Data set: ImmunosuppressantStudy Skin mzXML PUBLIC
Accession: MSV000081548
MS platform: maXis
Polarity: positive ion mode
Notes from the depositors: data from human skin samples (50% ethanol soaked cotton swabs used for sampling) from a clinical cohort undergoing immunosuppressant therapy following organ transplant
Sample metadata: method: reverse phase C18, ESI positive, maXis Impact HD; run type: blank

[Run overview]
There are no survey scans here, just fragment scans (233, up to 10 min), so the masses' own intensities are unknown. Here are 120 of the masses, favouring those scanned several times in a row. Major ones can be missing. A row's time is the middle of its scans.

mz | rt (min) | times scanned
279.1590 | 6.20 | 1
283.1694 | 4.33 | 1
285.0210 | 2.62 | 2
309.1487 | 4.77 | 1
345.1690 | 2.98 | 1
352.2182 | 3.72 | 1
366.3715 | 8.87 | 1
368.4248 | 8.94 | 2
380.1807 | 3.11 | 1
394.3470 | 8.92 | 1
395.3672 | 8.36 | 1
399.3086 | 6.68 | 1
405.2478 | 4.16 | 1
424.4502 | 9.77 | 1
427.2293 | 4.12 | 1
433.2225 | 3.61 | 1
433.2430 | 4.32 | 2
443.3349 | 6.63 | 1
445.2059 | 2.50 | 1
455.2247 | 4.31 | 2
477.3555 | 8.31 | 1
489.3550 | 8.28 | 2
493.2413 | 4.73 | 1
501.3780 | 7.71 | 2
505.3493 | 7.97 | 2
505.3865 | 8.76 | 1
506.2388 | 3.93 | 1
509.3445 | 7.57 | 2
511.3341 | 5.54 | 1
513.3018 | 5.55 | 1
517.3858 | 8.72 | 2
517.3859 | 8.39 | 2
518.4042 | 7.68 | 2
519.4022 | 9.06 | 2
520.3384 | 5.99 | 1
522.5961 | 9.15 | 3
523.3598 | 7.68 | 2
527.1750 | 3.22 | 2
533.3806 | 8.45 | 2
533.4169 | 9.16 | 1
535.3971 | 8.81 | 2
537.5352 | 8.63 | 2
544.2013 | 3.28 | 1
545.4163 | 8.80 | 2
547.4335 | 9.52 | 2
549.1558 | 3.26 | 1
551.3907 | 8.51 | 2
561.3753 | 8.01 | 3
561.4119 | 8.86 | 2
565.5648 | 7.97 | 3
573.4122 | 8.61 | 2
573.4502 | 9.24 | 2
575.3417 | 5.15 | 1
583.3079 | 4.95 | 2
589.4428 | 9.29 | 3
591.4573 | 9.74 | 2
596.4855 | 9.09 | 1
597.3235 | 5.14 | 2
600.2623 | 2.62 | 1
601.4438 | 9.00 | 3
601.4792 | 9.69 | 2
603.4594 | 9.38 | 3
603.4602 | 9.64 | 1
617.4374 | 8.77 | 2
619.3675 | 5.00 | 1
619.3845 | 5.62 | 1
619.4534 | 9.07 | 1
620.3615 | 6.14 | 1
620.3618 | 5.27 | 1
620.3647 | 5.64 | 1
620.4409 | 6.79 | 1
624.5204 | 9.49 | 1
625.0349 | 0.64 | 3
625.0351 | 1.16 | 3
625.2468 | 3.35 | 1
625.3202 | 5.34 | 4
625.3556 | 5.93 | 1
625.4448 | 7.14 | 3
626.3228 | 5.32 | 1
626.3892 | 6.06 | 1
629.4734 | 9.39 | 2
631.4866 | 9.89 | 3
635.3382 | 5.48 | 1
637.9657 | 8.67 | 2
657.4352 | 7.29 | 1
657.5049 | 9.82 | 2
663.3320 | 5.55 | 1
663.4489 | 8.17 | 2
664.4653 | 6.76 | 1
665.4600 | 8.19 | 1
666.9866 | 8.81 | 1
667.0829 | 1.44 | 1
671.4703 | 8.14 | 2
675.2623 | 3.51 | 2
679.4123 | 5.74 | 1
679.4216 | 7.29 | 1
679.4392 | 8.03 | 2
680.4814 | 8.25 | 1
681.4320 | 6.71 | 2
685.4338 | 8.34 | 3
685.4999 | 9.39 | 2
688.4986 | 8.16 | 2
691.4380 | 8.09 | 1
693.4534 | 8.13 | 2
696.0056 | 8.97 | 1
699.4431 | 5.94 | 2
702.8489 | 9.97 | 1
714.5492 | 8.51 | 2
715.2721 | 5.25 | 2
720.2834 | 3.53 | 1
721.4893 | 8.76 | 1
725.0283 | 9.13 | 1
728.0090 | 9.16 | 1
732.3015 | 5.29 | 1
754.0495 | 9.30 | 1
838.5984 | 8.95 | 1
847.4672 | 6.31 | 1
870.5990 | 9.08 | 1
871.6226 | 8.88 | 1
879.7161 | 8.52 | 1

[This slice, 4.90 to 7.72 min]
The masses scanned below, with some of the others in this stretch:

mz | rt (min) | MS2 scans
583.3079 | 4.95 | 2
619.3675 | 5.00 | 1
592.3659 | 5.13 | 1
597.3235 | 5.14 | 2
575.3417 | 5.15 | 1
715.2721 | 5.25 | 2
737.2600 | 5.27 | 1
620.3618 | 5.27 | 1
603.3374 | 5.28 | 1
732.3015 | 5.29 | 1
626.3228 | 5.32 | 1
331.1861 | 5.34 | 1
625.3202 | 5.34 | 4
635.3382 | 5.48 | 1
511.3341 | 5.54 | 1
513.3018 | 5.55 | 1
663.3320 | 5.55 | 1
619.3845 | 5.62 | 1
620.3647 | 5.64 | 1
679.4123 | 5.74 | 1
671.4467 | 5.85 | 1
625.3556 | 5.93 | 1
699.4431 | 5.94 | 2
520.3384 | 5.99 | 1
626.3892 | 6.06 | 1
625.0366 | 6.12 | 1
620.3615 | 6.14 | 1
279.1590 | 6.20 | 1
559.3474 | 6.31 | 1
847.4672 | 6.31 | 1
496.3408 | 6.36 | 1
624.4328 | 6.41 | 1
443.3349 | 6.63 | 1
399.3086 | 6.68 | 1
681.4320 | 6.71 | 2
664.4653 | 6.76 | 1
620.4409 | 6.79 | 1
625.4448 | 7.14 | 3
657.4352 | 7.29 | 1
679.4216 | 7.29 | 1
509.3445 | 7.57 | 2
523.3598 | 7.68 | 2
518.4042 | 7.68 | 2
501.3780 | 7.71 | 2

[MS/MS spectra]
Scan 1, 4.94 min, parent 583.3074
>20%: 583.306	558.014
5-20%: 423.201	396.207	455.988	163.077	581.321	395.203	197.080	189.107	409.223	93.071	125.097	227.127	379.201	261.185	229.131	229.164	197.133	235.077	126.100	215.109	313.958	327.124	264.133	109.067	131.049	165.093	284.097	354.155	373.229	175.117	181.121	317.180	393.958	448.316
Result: The ion is C28H48NaO11+. A better scan would help confirm this.

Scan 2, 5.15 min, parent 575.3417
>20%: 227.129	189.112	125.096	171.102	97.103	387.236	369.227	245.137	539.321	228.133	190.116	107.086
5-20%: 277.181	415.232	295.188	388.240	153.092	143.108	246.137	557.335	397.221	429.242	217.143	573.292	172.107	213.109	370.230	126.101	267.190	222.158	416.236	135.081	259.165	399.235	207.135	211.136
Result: Ion formula probably C29H51O11+.

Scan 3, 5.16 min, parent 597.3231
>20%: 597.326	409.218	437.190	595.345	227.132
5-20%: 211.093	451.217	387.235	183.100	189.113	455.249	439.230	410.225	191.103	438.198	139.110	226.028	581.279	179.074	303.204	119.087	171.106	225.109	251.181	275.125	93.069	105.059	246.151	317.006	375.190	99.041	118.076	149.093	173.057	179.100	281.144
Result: The ion is C29H50NaO11+. A better scan would help confirm this.

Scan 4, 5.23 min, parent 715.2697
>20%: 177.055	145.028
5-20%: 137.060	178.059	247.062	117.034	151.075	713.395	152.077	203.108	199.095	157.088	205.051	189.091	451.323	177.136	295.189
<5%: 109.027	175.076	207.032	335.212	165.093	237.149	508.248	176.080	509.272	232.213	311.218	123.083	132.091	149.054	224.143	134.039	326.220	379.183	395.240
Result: Tentatively COc1cc(C=CC(=O)OCC(Cc2ccc(O)c(OC)c2)C(COC(=O)C=Cc2ccc(O)c(OC)c2)Cc2ccc(O)c(OC)c2)ccc1O (C40H42O12, [M+H]+). A better scan would help confirm this. Confidence 0.57.
Chance of each structure for C40H42O12 [M+H]+:
- COc1cc(C=CC(=O)OCC(Cc2ccc(O)c(OC)c2)C(COC(=O)C=Cc2ccc(O)c(OC)c2)Cc2ccc(O)c(OC)c2)ccc1O: 0.57
- COc1ccc(C=CC(=O)OCC(Cc2ccc(O)c(OC)c2)C(COC(=O)C=Cc2ccc(O)c(OC)c2)Cc2ccc(O)c(OC)c2)cc1O: 0.04
- none of these: 0.39

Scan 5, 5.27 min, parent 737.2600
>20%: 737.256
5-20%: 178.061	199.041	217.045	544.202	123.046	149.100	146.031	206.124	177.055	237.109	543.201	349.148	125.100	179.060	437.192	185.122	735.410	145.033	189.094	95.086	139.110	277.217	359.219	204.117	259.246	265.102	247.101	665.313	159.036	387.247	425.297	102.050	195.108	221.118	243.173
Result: Ion formula probably C40H42NaO12+. This ion alone may not settle the call.

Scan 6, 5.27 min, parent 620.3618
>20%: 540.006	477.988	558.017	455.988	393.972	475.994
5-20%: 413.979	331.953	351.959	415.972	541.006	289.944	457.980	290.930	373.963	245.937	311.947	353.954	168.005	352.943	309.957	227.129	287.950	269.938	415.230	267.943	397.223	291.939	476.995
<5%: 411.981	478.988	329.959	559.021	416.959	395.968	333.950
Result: The ion is C30H54NO12+. A better scan would help confirm this. Much of the strong signal is not assigned to this ion.

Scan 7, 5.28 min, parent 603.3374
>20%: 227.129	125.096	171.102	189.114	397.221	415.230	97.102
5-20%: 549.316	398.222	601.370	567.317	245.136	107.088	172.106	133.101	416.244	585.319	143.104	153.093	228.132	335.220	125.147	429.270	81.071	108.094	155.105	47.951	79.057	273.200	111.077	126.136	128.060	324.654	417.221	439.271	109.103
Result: Ion formula probably C30H51O12+. A better scan would help confirm this. Confidence 0.74.

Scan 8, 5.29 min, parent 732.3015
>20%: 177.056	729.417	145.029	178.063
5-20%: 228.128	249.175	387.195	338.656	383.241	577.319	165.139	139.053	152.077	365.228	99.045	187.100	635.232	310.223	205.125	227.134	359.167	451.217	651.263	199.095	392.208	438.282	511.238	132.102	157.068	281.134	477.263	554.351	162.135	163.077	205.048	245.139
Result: C40H46NO12+; most likely C40H42O12 as [M+NH4]+. No structure assigned. A better scan would help confirm this. Confidence 0.80.
Chance of each structure for C40H42O12 [M+NH4]+:
- COc1cc(C=CC(=O)OCC(Cc2ccc(O)c(OC)c2)C(COC(=O)C=Cc2ccc(O)c(OC)c2)Cc2ccc(O)c(OC)c2)ccc1O: 0.27
- COc1ccc(C=CC(=O)OCC(Cc2ccc(O)c(OC)c2)C(COC(=O)C=Cc2ccc(O)c(OC)c2)Cc2ccc(O)c(OC)c2)cc1O: 0.16
- COc1cc(C=CC(=O)Oc2ccc(CC(CO)C(CO)Cc3ccc(OC(=O)C=Cc4ccc(O)c(OC)c4)c(OC)c3)cc2OC)ccc1O: 0.04
- none of these: 0.53

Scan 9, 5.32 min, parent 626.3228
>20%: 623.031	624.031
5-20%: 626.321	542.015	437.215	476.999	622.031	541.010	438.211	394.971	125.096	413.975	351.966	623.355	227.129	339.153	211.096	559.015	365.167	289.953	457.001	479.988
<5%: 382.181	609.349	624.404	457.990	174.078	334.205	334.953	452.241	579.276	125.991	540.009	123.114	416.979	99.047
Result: Ion formula probably C30H50NaO12+. What was isolated is the M+1 isotope of that ion.

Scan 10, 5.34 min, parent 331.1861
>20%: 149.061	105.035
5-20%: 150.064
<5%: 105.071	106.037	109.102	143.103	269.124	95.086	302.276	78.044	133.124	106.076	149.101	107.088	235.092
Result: Ion formula probably C18H28NaO4+. A better scan would help confirm this.

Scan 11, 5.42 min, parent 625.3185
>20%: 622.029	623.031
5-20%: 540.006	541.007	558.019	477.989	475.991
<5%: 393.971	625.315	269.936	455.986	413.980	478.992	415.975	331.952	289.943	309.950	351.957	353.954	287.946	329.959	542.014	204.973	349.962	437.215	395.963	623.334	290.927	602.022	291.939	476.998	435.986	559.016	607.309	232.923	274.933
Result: Ion formula probably C30H50NaO12+. This ion alone may not settle the call. Much of the strong signal is not assigned to this ion.

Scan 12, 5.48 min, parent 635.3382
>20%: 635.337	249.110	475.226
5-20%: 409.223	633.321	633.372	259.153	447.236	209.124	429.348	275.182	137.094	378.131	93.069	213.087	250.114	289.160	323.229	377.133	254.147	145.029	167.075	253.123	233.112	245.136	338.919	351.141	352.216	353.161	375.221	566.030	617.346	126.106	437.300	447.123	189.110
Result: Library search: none. No formula scored well. Fragments with one fitting formula: 93.069 C7H9+.

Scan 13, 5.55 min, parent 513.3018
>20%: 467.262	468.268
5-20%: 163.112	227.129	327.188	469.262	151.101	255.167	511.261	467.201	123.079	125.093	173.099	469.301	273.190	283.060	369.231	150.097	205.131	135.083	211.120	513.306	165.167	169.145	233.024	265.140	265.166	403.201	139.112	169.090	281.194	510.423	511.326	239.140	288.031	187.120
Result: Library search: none. No formula scored well. Precursor loses C2H6O to 467.262. Fragments with one fitting formula: 169.145 C8H17N4+, 139.112 C9H15O+.

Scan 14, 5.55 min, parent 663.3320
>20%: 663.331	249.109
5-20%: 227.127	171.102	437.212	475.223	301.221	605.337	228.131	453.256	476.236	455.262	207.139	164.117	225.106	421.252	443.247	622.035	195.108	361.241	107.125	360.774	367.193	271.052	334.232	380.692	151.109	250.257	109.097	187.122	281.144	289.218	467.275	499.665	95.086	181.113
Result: Ion formula probably C33H52NaO12+. This ion alone may not settle the call.

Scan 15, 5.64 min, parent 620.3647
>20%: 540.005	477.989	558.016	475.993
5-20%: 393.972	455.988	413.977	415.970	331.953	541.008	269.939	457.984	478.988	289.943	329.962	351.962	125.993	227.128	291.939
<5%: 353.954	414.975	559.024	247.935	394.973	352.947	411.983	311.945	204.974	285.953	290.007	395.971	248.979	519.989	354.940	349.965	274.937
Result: The ion is C30H54NO12+. A better scan would help confirm this. Much of the strong signal is not assigned to this ion.

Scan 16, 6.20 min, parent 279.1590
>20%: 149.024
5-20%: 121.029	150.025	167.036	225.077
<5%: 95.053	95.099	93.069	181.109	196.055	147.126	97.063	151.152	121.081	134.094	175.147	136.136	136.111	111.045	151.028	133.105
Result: C16H23O4+; most likely C16H22O4 as [M+H]+. No structure assigned. Confidence 0.88.
Chance of each structure for C16H22O4 [M+H]+:
- Diisobutyl phthalate, CC(C)COC(=O)c1ccccc1C(=O)OCC(C)C: 0.13
- Dibutyl phthalate, CCCCOC(=O)c1ccccc1C(=O)OCCCC: 0.04
- Octyl hydrogen phthalate, CCCCCCCCOC(=O)c1ccccc1C(=O)O: 0.03
- none of these: 0.80

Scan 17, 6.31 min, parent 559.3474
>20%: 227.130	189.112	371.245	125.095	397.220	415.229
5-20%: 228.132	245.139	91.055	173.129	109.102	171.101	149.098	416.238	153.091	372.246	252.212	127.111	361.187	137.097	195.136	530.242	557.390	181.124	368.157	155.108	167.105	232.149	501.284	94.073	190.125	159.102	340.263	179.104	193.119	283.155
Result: The ion is C29H51O10+. A better scan would help confirm this.

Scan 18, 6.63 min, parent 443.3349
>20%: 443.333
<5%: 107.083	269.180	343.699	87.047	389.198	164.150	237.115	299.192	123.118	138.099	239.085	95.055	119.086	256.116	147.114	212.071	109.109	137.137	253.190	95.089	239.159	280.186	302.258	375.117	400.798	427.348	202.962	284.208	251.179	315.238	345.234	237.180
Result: Ion formula probably C23H48NaO6+. This ion alone may not settle the call.

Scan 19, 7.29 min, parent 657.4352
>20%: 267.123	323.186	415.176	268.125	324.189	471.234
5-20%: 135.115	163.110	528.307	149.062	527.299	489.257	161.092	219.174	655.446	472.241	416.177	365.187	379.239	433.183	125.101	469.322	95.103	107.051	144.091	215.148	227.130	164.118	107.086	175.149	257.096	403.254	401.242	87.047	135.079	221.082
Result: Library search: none. No formula scored well. Fragments with one fitting formula: 164.118 C9H14N3+, 161.092 C6H13N2O3+, 107.086 C8H11+.

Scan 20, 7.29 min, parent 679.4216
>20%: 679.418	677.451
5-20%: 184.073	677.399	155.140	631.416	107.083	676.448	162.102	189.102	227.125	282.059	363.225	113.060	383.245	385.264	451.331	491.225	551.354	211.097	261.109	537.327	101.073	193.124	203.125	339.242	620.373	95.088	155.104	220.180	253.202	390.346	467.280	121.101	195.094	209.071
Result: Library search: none. No formula scored well. Precursor loses CH4S to 631.416. Fragments with one fitting formula: 162.102 C9H12N3+, 121.101 C9H13+, 113.060 C6H9O2+.

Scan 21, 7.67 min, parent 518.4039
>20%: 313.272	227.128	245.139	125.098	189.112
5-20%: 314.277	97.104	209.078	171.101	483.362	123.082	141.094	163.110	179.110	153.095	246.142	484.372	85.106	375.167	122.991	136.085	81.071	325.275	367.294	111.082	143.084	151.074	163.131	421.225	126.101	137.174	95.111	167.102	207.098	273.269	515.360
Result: Ion formula probably C28H56NO7+.

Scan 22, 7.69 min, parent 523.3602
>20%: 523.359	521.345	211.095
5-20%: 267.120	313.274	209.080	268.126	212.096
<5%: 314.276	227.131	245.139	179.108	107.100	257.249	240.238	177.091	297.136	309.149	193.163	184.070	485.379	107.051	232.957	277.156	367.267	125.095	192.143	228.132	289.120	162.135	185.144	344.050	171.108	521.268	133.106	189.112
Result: The ion is C28H52NaO7+.

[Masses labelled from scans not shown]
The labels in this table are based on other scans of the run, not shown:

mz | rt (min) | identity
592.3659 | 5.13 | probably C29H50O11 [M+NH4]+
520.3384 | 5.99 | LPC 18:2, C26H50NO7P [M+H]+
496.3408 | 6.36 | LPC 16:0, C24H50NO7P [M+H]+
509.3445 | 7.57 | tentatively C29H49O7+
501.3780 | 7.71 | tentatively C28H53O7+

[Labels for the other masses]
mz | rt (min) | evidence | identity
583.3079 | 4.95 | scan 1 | probably C28H48NaO11+
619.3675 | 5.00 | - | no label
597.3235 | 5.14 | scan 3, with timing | probably [M+Na]+ of the molecule that gives 592.3659 (C29H50O11)
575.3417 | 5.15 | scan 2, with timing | probably [M+H]+ of the molecule that gives 592.3659 (C29H50O11)
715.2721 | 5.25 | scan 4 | tentatively COc1cc(C=CC(=O)OCC(Cc2ccc(O)c(OC)c2)C(COC(=O)C=Cc2ccc(O)c(OC)c2)Cc2ccc(O)c(OC)c2)ccc1O, C40H42O12 [M+H]+
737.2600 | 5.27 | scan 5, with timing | probably [M+Na]+ of the molecule that gives 732.3015 (C40H42O12)
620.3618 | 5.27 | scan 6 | probably C30H54NO12+ (the spectrum may be mixed)
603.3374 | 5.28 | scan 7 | tentatively C30H51O12+
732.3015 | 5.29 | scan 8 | probably C40H42O12 [M+NH4]+
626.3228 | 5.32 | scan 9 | perhaps an isotope peak of C30H50NaO12+
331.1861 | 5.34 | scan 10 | tentatively C18H28NaO4+
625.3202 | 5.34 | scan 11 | tentatively C30H50NaO12+ (the spectrum may be mixed)
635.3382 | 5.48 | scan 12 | no label
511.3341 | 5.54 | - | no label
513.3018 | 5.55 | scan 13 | no label
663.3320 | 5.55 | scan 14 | tentatively C33H52NaO12+
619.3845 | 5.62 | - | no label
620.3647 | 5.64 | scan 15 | probably C30H54NO12+ (the spectrum may be mixed)
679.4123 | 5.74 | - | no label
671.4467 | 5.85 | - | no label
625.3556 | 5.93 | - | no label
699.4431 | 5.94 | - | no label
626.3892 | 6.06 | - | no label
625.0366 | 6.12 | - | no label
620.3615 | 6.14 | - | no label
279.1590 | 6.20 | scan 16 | probably C16H22O4 [M+H]+
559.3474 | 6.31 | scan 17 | probably C29H51O10+
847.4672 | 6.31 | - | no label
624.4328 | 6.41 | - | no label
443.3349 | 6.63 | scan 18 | tentatively C23H48NaO6+
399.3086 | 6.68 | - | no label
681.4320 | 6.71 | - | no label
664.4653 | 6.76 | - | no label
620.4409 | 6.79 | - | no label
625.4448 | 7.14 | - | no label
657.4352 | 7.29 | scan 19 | no label
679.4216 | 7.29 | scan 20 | no label
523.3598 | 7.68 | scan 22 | probably C28H52NaO7+
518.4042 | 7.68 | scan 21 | tentatively C28H56NO7+

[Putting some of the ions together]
- At 5.13 min, 3 masses probably come from one molecule, C29H50O11: 592.3659 [M+NH4]+, 575.3417 [M+H]+ and 597.3235 [M+Na]+.
- At 5.29 min, 2 masses probably come from one molecule, C40H42O12: 732.3015 [M+NH4]+ and 737.2600 [M+Na]+.